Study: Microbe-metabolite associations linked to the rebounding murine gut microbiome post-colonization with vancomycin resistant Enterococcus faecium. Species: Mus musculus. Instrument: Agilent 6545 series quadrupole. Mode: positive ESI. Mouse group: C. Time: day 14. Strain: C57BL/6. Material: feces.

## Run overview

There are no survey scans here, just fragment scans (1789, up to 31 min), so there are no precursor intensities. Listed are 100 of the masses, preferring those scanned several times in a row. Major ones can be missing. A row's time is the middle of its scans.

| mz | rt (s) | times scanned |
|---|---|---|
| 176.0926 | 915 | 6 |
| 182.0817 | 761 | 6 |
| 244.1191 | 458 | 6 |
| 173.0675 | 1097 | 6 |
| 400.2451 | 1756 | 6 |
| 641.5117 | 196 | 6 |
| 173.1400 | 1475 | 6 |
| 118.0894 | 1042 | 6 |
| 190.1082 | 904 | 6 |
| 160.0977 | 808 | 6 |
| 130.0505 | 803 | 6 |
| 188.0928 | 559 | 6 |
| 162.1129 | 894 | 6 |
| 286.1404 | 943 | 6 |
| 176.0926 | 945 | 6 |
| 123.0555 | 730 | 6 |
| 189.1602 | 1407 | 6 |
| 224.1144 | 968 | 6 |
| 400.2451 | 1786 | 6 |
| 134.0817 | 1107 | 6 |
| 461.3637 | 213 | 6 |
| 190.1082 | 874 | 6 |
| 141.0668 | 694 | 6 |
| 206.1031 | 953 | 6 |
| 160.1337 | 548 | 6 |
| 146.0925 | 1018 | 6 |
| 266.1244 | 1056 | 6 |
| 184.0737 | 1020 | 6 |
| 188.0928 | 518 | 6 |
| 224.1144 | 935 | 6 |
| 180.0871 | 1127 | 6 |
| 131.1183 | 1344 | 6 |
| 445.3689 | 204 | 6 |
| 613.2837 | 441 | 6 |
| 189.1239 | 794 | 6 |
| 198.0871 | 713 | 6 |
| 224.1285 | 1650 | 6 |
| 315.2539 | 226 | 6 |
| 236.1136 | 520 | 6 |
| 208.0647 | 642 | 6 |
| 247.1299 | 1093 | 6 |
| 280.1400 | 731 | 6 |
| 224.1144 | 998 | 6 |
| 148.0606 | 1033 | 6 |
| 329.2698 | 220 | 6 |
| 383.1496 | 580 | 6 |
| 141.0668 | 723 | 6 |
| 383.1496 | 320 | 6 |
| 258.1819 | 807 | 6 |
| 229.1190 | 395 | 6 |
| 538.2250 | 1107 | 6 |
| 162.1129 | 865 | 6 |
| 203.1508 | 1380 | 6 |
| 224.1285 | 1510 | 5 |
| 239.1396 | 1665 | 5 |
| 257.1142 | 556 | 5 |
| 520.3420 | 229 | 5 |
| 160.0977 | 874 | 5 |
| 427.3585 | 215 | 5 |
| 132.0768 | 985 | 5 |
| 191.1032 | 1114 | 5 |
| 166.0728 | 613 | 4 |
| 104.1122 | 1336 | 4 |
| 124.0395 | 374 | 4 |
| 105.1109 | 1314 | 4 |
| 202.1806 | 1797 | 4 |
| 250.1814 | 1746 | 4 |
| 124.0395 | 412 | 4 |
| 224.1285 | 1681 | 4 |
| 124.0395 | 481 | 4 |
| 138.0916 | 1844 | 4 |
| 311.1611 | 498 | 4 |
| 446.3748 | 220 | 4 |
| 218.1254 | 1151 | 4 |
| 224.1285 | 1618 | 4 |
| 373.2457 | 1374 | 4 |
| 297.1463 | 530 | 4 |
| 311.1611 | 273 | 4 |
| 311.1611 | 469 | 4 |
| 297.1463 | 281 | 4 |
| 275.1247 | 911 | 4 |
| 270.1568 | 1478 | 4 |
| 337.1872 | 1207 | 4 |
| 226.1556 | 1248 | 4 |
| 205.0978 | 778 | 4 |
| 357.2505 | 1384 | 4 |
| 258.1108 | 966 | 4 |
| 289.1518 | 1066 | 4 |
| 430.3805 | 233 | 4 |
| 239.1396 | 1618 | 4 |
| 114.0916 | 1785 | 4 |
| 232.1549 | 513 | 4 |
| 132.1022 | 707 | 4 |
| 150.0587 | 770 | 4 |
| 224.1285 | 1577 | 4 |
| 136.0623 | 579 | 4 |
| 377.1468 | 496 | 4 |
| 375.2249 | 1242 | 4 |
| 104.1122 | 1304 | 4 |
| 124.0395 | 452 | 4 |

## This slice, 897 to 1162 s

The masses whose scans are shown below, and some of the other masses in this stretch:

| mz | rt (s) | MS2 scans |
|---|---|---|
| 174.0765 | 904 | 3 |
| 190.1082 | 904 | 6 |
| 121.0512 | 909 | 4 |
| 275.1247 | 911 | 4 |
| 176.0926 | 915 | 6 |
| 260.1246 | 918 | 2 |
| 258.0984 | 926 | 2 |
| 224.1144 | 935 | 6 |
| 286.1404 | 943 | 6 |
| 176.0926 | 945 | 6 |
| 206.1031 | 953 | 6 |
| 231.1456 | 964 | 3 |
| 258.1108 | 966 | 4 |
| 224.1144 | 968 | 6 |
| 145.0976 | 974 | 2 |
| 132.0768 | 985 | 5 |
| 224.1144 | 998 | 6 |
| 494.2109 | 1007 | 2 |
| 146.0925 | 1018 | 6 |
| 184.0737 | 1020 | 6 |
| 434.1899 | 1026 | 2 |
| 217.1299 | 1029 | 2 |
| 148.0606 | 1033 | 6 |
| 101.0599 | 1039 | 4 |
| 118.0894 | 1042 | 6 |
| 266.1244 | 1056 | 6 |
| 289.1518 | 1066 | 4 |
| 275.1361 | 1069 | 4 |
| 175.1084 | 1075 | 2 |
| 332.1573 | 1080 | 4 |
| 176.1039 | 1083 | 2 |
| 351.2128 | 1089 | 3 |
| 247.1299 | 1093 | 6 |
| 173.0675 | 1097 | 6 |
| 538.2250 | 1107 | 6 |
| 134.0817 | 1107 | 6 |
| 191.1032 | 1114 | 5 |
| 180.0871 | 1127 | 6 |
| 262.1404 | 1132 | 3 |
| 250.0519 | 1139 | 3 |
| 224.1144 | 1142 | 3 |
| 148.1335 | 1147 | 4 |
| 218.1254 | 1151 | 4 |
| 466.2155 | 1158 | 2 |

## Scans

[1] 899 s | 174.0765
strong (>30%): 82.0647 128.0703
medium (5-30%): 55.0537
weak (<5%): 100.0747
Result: Likely formula C7H11NO4 ([M+H]+, ion C7H12NO4+). Class: Carboxylic acids and derivatives.

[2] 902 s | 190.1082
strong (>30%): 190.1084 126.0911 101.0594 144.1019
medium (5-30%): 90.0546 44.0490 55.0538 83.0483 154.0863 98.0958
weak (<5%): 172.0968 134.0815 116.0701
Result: Composition C8H16NO4+; not identified further. Class: Carboxylic acids and derivatives.

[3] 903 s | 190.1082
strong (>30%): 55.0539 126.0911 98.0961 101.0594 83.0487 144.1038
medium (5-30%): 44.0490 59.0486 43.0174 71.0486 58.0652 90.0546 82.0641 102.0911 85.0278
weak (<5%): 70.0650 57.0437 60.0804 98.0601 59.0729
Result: Ion formula probably C8H16NO4+. Class: Carboxylic acids and derivatives.

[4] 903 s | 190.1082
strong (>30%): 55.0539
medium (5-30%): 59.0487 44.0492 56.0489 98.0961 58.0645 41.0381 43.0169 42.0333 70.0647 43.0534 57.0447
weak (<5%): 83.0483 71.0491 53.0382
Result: Composition C8H16NO4+; not identified further.

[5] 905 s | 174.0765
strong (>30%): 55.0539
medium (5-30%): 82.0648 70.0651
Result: Composition C7H12NO4+; not identified further.

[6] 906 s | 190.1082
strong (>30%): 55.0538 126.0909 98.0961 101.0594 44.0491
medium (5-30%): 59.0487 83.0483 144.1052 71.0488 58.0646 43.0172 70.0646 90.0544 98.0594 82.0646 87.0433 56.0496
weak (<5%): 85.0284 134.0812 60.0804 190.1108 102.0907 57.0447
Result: Ion formula probably C8H16NO4+. Class: Carboxylic acids and derivatives.

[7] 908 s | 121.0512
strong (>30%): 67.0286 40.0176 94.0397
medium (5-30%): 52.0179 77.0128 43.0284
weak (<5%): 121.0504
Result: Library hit: Purine; C5H4N4; [M+H]+; c1ncc2nc[nH]c2n1. Compound class: Imidazopyrimidines.

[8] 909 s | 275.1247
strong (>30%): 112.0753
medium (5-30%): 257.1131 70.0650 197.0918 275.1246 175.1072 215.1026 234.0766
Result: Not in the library, but it fragments like 2,5-Bis(acetylamino)pentanoic acid (CC(=O)NCCCC(NC(C)=O)C(=O)O) offset by +58.0055 = +C2H2O2. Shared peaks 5, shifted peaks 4. That gives C11H18N2O6 ([M+H]+). The scaffold is a hypothesis.

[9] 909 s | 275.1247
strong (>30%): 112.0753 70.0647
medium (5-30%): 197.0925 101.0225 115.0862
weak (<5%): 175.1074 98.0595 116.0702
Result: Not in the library, but it fragments like 2,5-Bis(acetylamino)pentanoic acid (CC(=O)NCCCC(NC(C)=O)C(=O)O) offset by +58.0055 = +C2H2O2. (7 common, 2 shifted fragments) Ion C11H19N2O6+, neutral C11H18N2O6. Treat the relationship as a lead only.

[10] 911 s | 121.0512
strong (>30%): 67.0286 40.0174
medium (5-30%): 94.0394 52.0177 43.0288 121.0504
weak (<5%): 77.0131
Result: C5H4N4, seen as [M+H]+. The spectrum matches Purine, c1ncnc2[nH]cnc12 (MSI level 2). Class: Organoheterocyclic compounds > Imidazopyrimidines.

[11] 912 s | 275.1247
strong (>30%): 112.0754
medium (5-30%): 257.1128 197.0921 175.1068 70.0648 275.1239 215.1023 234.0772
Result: Likely formula C11H18N2O6 ([M+H]+, ion C11H19N2O6+). Class: Carboxylic acids and derivatives.
Ranked candidates for C11H18N2O6 [M+H]+: 0.16 CC(=O)NCCCC(NC(=O)CCC(=O)O)C(=O)O (in silico); 0.05 CC(=O)NC(CCCNC(=O)CCC(=O)O)C(=O)O (in silico); 0.79 something else

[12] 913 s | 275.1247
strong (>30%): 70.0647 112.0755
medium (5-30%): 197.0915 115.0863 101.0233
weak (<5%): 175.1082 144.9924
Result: Likely formula C11H18N2O6 ([M+H]+, ion C11H19N2O6+). Class: Carboxylic acids and derivatives.
Ranked candidates for C11H18N2O6 [M+H]+: 0.19 CC(=O)NCCCC(NC(=O)CCC(=O)O)C(=O)O (in silico); 0.05 CC(=O)NC(CCCNC(=O)CCC(=O)O)C(=O)O (in silico); 0.76 something else

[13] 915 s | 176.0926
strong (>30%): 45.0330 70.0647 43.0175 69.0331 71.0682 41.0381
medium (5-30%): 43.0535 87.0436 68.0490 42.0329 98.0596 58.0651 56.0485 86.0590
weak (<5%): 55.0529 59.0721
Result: Likely formula C7H13NO4 ([M+H]+, ion C7H14NO4+).
Ranked candidates for C7H13NO4 [M+H]+: 0.22 Spermidic acid, O=C(O)CCCNCCC(=O)O; 0.03 4-[(2-methoxyacetyl)amino]butanoic acid, COCC(=O)NCCCC(=O)O; 0.75 something else

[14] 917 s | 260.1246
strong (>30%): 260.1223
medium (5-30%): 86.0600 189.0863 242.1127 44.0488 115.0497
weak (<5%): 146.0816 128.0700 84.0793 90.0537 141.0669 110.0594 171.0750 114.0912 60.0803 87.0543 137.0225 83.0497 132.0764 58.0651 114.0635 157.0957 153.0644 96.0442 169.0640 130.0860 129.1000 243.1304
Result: Composition C10H18N3O5+; not identified further.

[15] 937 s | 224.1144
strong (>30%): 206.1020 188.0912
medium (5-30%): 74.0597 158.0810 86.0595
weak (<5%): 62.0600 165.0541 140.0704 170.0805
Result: Likely formula C8H17NO6 ([M+H]+, ion C8H18NO6+). Class: Organooxygen compounds.
Ranked candidates for C8H17NO6 [M+H]+: 0.12 O=CC(NCCO)C(O)C(O)C(O)CO (in silico); 0.07 3-(2-hydroxyethylamino)-6-(hydroxymethyl)oxane-2,4,5-triol, OCCNC1C(O)OC(CO)C(O)C1O; 0.04 OCCNCC1OC(O)(CO)C(O)C1O; 0.77 something else

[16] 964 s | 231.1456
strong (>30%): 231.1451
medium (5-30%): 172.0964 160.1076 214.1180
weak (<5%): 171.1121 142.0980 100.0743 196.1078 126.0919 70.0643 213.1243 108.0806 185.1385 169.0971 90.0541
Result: Likely formula C9H18N4O3 ([M+H]+, ion C9H19N4O3+). Class: Carboxylic acids and derivatives.
Ranked candidates for C9H18N4O3 [M+H]+: 0.20 CC(NC(=O)CCCCN=C(N)N)C(=O)O (in silico); 0.80 something else

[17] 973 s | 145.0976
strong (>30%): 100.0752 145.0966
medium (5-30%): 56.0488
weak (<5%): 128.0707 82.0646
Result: Composition C6H13N2O2+; not identified further.

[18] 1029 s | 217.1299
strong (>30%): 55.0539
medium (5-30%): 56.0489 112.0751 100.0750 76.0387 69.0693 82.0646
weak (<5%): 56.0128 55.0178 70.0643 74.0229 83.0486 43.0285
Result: Likely formula C8H16N4O3 ([M+H]+, ion C8H17N4O3+). Class: Carboxylic acids and derivatives.
Ranked candidates for C8H16N4O3 [M+H]+: 0.14 2-[5-(diaminomethylideneamino)pentanoylamino]acetic acid, N=C(N)NCCCCC(=O)NCC(=O)O (in silico); 0.86 something else

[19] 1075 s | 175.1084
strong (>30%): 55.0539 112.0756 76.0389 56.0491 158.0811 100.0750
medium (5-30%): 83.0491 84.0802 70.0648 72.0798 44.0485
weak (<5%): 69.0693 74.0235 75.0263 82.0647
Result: Likely formula C7H14N2O3 ([M+H]+, ion C7H15N2O3+). Class: Carboxylic acids and derivatives.
Ranked candidates for C7H14N2O3 [M+H]+: 0.22 2-(5-aminopentanoylamino)acetic acid, NCCCCC(=O)NCC(=O)O (in silico); 0.78 something else

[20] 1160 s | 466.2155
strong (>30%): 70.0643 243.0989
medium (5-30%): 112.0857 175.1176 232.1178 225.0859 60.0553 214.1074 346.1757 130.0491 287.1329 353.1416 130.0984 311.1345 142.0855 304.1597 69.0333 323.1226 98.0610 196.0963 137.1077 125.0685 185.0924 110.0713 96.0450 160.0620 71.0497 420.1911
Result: By mass alone: 142.0855 C7H12NO2+, 110.0713 C5H8N3+, 69.0333 C4H5O+. No formula scored well. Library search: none.

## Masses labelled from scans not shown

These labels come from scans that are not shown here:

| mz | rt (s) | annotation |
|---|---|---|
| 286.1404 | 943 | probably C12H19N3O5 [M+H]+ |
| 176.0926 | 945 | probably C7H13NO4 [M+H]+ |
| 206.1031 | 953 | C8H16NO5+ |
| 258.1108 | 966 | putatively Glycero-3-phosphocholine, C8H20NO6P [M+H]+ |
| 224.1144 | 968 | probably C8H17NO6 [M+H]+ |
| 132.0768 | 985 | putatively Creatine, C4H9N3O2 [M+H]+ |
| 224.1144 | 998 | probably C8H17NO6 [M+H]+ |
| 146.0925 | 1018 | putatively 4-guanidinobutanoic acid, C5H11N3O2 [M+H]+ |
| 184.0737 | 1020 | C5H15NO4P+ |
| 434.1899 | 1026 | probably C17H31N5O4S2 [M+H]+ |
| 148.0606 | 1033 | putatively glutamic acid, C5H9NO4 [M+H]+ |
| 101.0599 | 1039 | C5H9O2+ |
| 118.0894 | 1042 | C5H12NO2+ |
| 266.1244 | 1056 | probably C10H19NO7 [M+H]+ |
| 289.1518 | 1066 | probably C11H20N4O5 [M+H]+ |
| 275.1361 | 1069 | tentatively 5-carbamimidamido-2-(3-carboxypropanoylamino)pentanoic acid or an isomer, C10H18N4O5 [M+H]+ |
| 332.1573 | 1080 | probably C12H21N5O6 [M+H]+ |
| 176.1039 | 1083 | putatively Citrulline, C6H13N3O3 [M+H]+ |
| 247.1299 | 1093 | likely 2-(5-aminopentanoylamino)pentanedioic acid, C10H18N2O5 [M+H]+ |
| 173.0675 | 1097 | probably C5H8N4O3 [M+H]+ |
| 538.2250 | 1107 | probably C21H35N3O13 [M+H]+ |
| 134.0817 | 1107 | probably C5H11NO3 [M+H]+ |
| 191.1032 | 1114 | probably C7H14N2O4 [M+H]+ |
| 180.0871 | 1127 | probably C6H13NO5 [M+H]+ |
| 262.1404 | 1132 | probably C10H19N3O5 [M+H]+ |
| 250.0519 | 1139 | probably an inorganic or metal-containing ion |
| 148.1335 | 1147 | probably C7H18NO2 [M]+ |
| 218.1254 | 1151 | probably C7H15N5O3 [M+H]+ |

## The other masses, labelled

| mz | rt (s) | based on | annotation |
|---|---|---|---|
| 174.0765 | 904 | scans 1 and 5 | probably C7H11NO4 [M+H]+ |
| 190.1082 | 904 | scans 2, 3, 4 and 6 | C8H16NO4+ |
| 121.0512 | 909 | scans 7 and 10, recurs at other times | putatively Purine, C5H4N4 [M+H]+ (perhaps background, or a peak's tail) |
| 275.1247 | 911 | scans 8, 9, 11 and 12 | probably C11H18N2O6 [M+H]+ |
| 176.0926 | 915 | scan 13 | probably C7H13NO4 [M+H]+ |
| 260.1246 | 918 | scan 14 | C10H18N3O5+ |
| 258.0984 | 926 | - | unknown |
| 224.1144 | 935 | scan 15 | probably C8H17NO6 [M+H]+ |
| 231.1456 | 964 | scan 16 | probably C9H18N4O3 [M+H]+ |
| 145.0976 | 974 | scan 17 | C6H13N2O2+ |
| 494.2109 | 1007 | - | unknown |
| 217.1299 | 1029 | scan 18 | probably C8H16N4O3 [M+H]+ |
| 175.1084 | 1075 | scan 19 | probably C7H14N2O3 [M+H]+ |
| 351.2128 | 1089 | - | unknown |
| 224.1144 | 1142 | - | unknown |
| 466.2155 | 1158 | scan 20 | unknown |